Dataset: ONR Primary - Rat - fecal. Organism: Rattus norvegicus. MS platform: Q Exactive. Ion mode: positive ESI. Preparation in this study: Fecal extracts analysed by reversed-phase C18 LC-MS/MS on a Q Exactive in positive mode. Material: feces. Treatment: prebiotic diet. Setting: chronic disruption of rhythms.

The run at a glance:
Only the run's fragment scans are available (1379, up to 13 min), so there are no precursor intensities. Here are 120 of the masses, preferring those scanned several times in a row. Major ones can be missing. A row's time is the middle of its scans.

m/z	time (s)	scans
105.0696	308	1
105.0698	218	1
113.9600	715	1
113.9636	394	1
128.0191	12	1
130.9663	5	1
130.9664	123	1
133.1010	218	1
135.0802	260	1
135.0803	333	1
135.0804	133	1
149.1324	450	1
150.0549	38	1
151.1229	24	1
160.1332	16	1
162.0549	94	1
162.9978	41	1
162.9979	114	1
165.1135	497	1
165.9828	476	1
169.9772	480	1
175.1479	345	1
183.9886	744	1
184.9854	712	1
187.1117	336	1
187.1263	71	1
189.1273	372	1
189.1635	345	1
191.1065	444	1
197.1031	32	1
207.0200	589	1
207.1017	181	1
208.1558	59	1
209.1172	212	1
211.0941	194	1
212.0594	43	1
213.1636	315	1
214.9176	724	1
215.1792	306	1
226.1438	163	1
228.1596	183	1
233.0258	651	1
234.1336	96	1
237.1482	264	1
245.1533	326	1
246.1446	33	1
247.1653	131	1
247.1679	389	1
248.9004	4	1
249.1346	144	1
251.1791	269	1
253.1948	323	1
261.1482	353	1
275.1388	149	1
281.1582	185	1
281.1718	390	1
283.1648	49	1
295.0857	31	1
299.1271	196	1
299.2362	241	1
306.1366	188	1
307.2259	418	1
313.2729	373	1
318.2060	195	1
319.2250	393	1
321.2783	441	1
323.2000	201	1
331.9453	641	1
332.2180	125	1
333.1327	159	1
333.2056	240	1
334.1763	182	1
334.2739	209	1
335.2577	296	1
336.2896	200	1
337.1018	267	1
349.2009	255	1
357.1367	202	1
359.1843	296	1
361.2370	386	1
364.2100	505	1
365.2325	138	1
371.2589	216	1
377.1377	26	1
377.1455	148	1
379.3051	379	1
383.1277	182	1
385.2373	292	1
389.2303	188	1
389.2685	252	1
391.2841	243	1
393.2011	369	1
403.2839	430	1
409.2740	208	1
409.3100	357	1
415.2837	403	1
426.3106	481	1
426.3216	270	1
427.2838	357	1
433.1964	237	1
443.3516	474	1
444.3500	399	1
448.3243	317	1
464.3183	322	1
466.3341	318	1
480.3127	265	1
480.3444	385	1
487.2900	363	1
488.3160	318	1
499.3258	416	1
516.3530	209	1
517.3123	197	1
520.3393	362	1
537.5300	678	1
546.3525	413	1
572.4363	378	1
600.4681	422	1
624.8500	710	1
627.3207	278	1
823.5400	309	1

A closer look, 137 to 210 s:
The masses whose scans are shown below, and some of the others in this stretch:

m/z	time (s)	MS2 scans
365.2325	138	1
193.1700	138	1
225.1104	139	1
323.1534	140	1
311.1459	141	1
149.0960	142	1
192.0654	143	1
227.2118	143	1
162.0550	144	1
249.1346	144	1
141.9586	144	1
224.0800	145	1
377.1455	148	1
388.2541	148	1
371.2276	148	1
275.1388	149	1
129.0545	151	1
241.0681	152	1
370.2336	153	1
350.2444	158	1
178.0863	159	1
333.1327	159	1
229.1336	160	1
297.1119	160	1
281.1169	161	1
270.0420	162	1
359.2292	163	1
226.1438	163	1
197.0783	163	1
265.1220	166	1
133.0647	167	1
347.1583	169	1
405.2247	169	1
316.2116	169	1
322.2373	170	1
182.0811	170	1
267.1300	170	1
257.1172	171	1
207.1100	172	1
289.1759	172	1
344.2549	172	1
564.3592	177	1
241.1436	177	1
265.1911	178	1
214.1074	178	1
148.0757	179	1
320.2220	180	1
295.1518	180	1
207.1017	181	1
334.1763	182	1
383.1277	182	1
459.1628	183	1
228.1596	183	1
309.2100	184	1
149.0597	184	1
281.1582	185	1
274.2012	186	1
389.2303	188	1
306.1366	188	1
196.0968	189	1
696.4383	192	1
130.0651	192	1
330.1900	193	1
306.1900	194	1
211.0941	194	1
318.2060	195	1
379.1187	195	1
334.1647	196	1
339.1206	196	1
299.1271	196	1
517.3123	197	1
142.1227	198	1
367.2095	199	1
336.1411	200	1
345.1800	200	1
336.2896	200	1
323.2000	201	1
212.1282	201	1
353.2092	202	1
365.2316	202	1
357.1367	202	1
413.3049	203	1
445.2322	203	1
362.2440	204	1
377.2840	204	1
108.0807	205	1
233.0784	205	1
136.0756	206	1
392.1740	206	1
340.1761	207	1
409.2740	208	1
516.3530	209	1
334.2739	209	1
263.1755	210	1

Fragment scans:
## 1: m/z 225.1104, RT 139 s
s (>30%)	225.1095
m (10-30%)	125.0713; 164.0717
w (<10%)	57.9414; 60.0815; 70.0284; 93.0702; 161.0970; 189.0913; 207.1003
Neutral losses: H2O to 207.1003. No formula scored well. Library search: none.

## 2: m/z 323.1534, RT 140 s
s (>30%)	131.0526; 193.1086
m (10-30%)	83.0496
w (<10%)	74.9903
Fragments with one fitting formula: 83.0496 C5H7O+. Formula candidates: C15H23N4O2S+, score 0.36. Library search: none.

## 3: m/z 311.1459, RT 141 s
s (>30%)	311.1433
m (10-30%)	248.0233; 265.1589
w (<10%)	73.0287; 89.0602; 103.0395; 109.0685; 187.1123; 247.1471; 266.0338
Fragments with one fitting formula: 103.0395 C4H7O3+, 89.0602 C4H9O2+, 73.0287 C3H5O2+. Often a marker: 89.0602 (polyethylene glycol unit); isomers are possible. No formula scored well. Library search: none.

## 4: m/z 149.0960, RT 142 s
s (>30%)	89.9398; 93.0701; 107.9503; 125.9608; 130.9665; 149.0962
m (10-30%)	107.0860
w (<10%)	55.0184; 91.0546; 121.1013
Neutral losses: CO to 121.1013, C2H2O to 107.0860. Ion formula C10H13O+; adduct and structure open.

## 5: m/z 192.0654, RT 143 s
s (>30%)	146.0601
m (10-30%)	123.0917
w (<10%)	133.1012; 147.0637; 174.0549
Neutral losses: CH2O2 to 146.0601. Likely (2-oxo-2,3-dihydro-1H-indol-3-yl)acetic acid, O=C(O)CC1C(O)=Nc2ccccc21 (C10H9NO3, [M+H]+). (p = 0.75). Class: Indoles and derivatives.
Candidates for C10H9NO3 [M+H]+, with the chance of each:
  (2-oxo-2,3-dihydro-1H-indol-3-yl)acetic acid, O=C(O)CC1C(O)=Nc2ccccc21: 75%
  4-hydroxy-1,2-dihydroquinoline-2-carboxylic acid, O=C(O)C1C=C(O)c2ccccc2N1: 3%
  none of these: 22%

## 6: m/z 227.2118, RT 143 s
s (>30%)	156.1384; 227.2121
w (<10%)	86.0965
Ion formula C13H27N2O+; adduct and structure open. (p = 0.99)

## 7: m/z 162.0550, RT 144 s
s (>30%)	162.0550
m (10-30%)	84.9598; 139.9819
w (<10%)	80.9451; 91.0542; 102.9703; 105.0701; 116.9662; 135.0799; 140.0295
Reads as magnesium adduct ion (MgC3H12N3OS+). (p = 0.56)

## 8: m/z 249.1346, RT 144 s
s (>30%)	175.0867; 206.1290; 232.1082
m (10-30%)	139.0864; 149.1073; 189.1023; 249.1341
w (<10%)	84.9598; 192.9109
Assigned product ions: 232.1082 C12H14N3O2+, 206.1290 C11H16N3O+, 189.1023 C11H13N2O+, 175.0867 C10H11N2O+, 149.1073 C9H13N2+, 139.0864 C7H11N2O+. Best ion formula, uncertain: C12H17N4O2+. (p = 0.67)

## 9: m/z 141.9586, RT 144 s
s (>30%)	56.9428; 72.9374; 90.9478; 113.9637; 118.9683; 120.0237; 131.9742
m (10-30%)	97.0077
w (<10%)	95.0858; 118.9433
Reads as inorganic or metal-containing ion. (p = 0.80)

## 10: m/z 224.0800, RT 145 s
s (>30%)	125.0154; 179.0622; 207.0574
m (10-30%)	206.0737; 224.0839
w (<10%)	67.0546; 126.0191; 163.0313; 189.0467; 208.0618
Fragments with one fitting formula: 67.0546 C5H7+. No formula scored well. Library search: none.

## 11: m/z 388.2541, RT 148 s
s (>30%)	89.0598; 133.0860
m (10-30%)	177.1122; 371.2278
C16H34O9, seen as [M+NH4]+; assigned to Octaethylene glycol, OCCOCCOCCOCCOCCOCCOCCOCCO. (p = 0.90). Class: Organooxygen compounds.
Candidates for C16H34O9 [M+NH4]+, with the chance of each:
  Octaethylene glycol, OCCOCCOCCOCCOCCOCCOCCOCCO: 90%
  none of these: 10%

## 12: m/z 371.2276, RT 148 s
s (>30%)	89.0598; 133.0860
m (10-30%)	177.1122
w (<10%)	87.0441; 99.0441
Comes out with scan 11, and the two masses fit one molecule, C16H34O9, as [M+NH4]+ there and [M+H]+ here. That would make the ion C16H35O9+.

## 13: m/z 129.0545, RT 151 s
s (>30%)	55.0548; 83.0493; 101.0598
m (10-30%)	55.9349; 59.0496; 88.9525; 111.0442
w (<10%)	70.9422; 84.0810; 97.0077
C6H9O3+; most likely C6H8O3 as [M+H]+. No structure assigned. (p = 0.80). Class: Lactones.
Candidates for C6H8O3 [M+H]+, with the chance of each:
  Oxepane-2,7-dione, O=C1CCCCC(=O)O1: 14%
  none of these: 86%

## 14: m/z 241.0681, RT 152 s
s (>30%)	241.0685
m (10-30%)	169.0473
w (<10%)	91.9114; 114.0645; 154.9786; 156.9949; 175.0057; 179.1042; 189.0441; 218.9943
C9H14NaO6+; most likely C9H14O6 as [M+Na]+. No structure assigned. (p = 0.93)

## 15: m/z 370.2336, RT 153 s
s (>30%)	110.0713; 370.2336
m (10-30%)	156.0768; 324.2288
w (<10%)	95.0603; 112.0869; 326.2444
Best ion formula, uncertain: C18H32N3O5+. (p = 0.84) Class: Carboxylic acids and derivatives.

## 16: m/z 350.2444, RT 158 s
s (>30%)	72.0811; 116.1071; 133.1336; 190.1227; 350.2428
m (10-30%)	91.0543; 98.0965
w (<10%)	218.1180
C19H32N3O3+; most likely C19H31N3O3 as [M+H]+. No structure assigned. (p = 0.96) Class: Carboxylic acids and derivatives.

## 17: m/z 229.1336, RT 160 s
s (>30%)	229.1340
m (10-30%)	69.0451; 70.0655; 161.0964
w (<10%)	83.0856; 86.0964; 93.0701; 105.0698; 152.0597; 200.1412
Assigned product ions: 161.0964 C11H13O+, 105.0698 C8H9+, 86.0964 C5H12N+, 83.0856 C6H11+, 70.0655 C4H8N+, 69.0451 C3H5N2+. C14H17N2O+; most likely C14H16N2O as [M+H]+. No structure assigned. (p = 0.92)

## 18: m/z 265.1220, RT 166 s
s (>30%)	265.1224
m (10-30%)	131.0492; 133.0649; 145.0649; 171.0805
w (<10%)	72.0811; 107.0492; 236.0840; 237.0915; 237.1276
Ion formula C18H17O2+; adduct and structure open. (p = 1.00)

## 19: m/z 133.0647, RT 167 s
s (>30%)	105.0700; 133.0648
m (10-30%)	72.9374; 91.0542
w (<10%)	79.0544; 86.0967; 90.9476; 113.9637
Neutral losses: CO to 105.0700, C2H2O to 91.0542. Fragments with one fitting formula: 105.0700 C8H9+, 91.0542 C7H7+, 86.0967 C5H12N+. Often a marker: 91.0542 (benzyl or tropylium); isomers are possible. No formula scored well. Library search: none.

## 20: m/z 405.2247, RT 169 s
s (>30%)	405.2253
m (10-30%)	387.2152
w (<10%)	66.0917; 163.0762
Ion formula C21H34NaO6+; adduct and structure open. (p = 0.97).
Candidates for C21H34O6 [M+Na]+, with the chance of each:
  Stemphyloxin I, CCC(CO)C1C(C)(O)C(=O)C2CC(C)(O)CC(C)C2C1(C)C(=O)C=CO: 35%
  Bicycloalternarene B, CC(=CCCC(C)(O)C1CC2=C(CCC(O)C2=O)O1)CCC(O)C(C)(C)O: 7%
  Bicycloalternarene A, CC(C)=CCCC(C)(O)C(O)CCC(C)(O)C1CC2=C(CCC(O)C2=O)O1: 6%
  none of these: 52%

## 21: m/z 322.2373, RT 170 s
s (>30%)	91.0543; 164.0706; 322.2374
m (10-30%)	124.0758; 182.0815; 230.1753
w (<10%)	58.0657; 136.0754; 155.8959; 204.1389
C19H32NO3+; most likely C19H32NO3 as [M]+. No structure assigned. (p = 0.72).
Candidates for C19H32NO3 [M]+, with the chance of each:
  C[N+](C)(CCCCCCCCC(O)C(=O)O)Cc1ccccc1 (in silico): 20%
  none of these: 80%

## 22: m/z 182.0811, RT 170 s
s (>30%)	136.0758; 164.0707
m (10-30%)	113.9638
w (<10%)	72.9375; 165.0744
C9H12NO3+; most likely C9H11NO3 as [M+H]+. No structure assigned. (p = 0.90)

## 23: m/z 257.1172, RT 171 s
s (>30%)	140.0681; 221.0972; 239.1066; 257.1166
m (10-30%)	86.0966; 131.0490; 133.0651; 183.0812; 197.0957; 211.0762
Neutral losses: H2O to 239.1066, 2 H2O to 221.0972, C2H6O to 211.0762, C2H4O2 to 197.0957. Fragments with one fitting formula: 86.0966 C5H12N+. Often a marker: 86.0966 (leucine or isoleucine immonium); isomers are possible. No formula scored well. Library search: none.

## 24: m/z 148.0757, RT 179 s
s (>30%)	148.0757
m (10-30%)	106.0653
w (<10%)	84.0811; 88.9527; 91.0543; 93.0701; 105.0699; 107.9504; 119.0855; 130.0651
Peaks explained: 106.0653 C7H8N+, 105.0699 C8H9+. Ion formula C9H10NO+; adduct and structure open. (p = 1.00).
Candidates for C9H9NO [M+H]+, with the chance of each:
  O=C1CCc2ccccc2N1: 38%
  2,3-dihydro-1H-quinolin-4-one, O=C1CCNc2ccccc21: 5%
  none of these: 57%

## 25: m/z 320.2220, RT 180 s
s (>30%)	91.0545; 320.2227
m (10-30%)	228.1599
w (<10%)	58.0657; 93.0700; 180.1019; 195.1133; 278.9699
Ion formula C19H30NO3+; adduct and structure open. (p = 0.99)

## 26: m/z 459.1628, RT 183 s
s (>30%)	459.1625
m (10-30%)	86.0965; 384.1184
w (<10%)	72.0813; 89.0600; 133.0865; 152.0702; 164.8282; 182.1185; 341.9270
Fragments with one fitting formula: 133.0865 C6H13O3+, 89.0600 C4H9O2+, 86.0965 C5H12N+, 72.0813 C4H10N+. Often a marker: 133.0865 (polyethylene glycol unit), 89.0600 (polyethylene glycol unit), 86.0965 (leucine or isoleucine immonium); isomers are possible. No formula scored well. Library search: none.

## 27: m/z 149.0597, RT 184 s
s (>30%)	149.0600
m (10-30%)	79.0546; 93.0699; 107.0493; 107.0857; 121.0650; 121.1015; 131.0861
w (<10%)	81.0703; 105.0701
Ion formula C9H9O2+; adduct and structure open. (p = 1.00)

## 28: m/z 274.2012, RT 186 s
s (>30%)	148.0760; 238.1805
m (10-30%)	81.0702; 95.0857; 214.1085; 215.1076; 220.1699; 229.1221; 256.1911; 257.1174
Ion formula C14H28NO4+; adduct and structure open. (p = 0.98)

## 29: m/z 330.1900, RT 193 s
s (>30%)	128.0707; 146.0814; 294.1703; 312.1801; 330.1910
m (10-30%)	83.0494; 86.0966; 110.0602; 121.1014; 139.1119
Fragment formulas: 312.1801 C16H26NO5+, 294.1703 C16H24NO4+, 128.0707 C6H10NO2+. Level 4: C16H27NO6 | [M+H]+.

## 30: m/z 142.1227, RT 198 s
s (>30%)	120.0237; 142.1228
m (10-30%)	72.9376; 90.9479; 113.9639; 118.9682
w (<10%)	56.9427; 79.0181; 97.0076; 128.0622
Best ion formula, uncertain: C8H16NO+. This ion alone may not settle the call. Some main peaks are unassigned, so the spectrum may be mixed.

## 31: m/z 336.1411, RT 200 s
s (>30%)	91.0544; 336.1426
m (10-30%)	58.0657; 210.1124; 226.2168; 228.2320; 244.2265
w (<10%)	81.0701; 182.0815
Ion formula C15H23NNaO6+; adduct and structure open. This ion alone may not settle the call. (p = 0.94)

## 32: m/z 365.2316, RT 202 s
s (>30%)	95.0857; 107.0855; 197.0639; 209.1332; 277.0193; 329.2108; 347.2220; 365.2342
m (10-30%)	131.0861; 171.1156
Neutral losses: H2O to 347.2220, 2 H2O to 329.2108. Ion formula C21H33O5+; adduct and structure open. (p = 0.93)

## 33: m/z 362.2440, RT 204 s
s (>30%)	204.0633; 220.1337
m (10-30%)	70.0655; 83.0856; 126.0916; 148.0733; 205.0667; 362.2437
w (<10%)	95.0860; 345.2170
Fragments with one fitting formula: 126.0916 C7H12NO+, 95.0860 C7H11+, 83.0856 C6H11+, 70.0655 C4H8N+. No formula scored well. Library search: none.

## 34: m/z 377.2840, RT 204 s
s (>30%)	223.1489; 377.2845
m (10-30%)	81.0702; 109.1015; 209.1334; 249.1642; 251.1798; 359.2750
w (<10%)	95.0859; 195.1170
Fragments: 251.1798 C19H23+, 223.1489 C17H19+, 109.1015 C8H13+. Ion formula C27H37O+; adduct and structure open. (p = 0.92) Class: Steroids and steroid derivatives.

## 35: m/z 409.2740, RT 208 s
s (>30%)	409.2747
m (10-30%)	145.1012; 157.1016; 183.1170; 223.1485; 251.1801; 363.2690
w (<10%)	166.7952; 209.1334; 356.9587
Ion formula C27H37O3+; adduct and structure open. (p = 0.93)

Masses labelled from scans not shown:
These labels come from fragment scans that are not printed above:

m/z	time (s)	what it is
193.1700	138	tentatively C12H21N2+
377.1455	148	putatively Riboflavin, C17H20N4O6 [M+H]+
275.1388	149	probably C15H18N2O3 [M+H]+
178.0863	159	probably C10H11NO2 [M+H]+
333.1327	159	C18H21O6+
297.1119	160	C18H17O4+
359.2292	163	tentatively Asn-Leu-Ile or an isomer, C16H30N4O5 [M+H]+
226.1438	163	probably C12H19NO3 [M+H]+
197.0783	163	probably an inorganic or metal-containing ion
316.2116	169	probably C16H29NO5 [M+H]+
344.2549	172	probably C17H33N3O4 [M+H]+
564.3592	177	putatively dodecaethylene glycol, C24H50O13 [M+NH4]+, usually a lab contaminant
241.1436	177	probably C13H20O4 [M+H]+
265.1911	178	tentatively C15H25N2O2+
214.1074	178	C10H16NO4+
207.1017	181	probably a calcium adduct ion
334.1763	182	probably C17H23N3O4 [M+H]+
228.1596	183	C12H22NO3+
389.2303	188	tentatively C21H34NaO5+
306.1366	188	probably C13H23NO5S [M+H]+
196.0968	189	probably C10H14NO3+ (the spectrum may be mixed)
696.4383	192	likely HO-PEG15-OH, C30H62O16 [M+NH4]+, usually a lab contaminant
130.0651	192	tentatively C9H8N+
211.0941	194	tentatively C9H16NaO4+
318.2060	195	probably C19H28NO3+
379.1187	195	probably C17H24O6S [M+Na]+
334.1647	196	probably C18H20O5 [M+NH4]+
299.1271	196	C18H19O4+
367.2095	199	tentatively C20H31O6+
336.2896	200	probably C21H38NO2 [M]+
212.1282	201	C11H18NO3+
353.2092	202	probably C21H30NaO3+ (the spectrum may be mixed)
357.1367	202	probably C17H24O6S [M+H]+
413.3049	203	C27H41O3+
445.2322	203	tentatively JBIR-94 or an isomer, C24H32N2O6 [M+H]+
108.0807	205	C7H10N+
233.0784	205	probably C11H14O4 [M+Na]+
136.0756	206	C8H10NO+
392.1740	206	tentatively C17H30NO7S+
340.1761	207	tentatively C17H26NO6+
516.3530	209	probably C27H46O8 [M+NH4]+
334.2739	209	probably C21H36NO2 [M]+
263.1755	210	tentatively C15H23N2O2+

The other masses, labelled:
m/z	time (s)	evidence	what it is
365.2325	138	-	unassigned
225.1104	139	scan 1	unassigned
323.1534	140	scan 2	unassigned
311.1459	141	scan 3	unassigned
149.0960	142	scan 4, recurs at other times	probably C10H13O+ (perhaps background, or a peak's tail)
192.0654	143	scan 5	likely (2-oxo-2,3-dihydro-1H-indol-3-yl)acetic acid, C10H9NO3 [M+H]+
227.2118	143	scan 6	C13H27N2O+
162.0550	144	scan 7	probably a magnesium adduct ion
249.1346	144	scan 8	tentatively C12H17N4O2+
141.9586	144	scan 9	probably an inorganic or metal-containing ion
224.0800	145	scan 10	unassigned
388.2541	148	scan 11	Octaethylene glycol, C16H34O9 [M+NH4]+, usually a lab contaminant
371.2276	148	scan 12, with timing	probably [M+H]+ of the molecule that gives 388.2541 (Octaethylene glycol), usually a lab contaminant
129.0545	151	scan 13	probably C6H8O3 [M+H]+
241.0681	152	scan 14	probably C9H14O6 [M+Na]+
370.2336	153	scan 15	tentatively C18H32N3O5+
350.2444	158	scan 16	probably C19H31N3O3 [M+H]+
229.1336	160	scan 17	probably C14H16N2O [M+H]+
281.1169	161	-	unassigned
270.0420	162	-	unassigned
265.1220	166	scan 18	C18H17O2+
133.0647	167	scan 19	unassigned
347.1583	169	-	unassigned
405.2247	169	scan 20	C21H34NaO6+
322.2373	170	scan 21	probably C19H32NO3 [M]+
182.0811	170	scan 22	probably C9H11NO3 [M+H]+
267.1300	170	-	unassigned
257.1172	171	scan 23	unassigned
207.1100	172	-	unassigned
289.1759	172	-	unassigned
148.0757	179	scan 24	C9H10NO+
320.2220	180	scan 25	C19H30NO3+
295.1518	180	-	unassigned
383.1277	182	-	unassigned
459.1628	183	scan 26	unassigned
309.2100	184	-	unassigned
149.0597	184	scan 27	C9H9O2+
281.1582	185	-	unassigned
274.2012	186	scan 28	C14H28NO4+
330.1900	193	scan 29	probably C16H27NO6 [M+H]+
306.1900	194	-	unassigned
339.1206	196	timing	probably [M+Na]+ of the molecule that gives 334.1647 (C18H20O5)
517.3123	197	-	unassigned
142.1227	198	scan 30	tentatively C8H16NO+ (the spectrum may be mixed)
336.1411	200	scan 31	probably C15H23NNaO6+
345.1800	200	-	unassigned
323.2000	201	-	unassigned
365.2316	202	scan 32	C21H33O5+
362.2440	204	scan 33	unassigned
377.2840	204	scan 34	C27H37O+
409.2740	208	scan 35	C27H37O3+

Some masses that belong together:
- At 148 s, 2 masses probably come from one molecule, Octaethylene glycol (C16H34O9), usually a lab contaminant: 388.2541 [M+NH4]+ and 371.2276 [M+H]+.
- At 196 s, 2 masses probably come from one molecule, C18H20O5: 334.1647 [M+NH4]+ and 339.1206 [M+Na]+.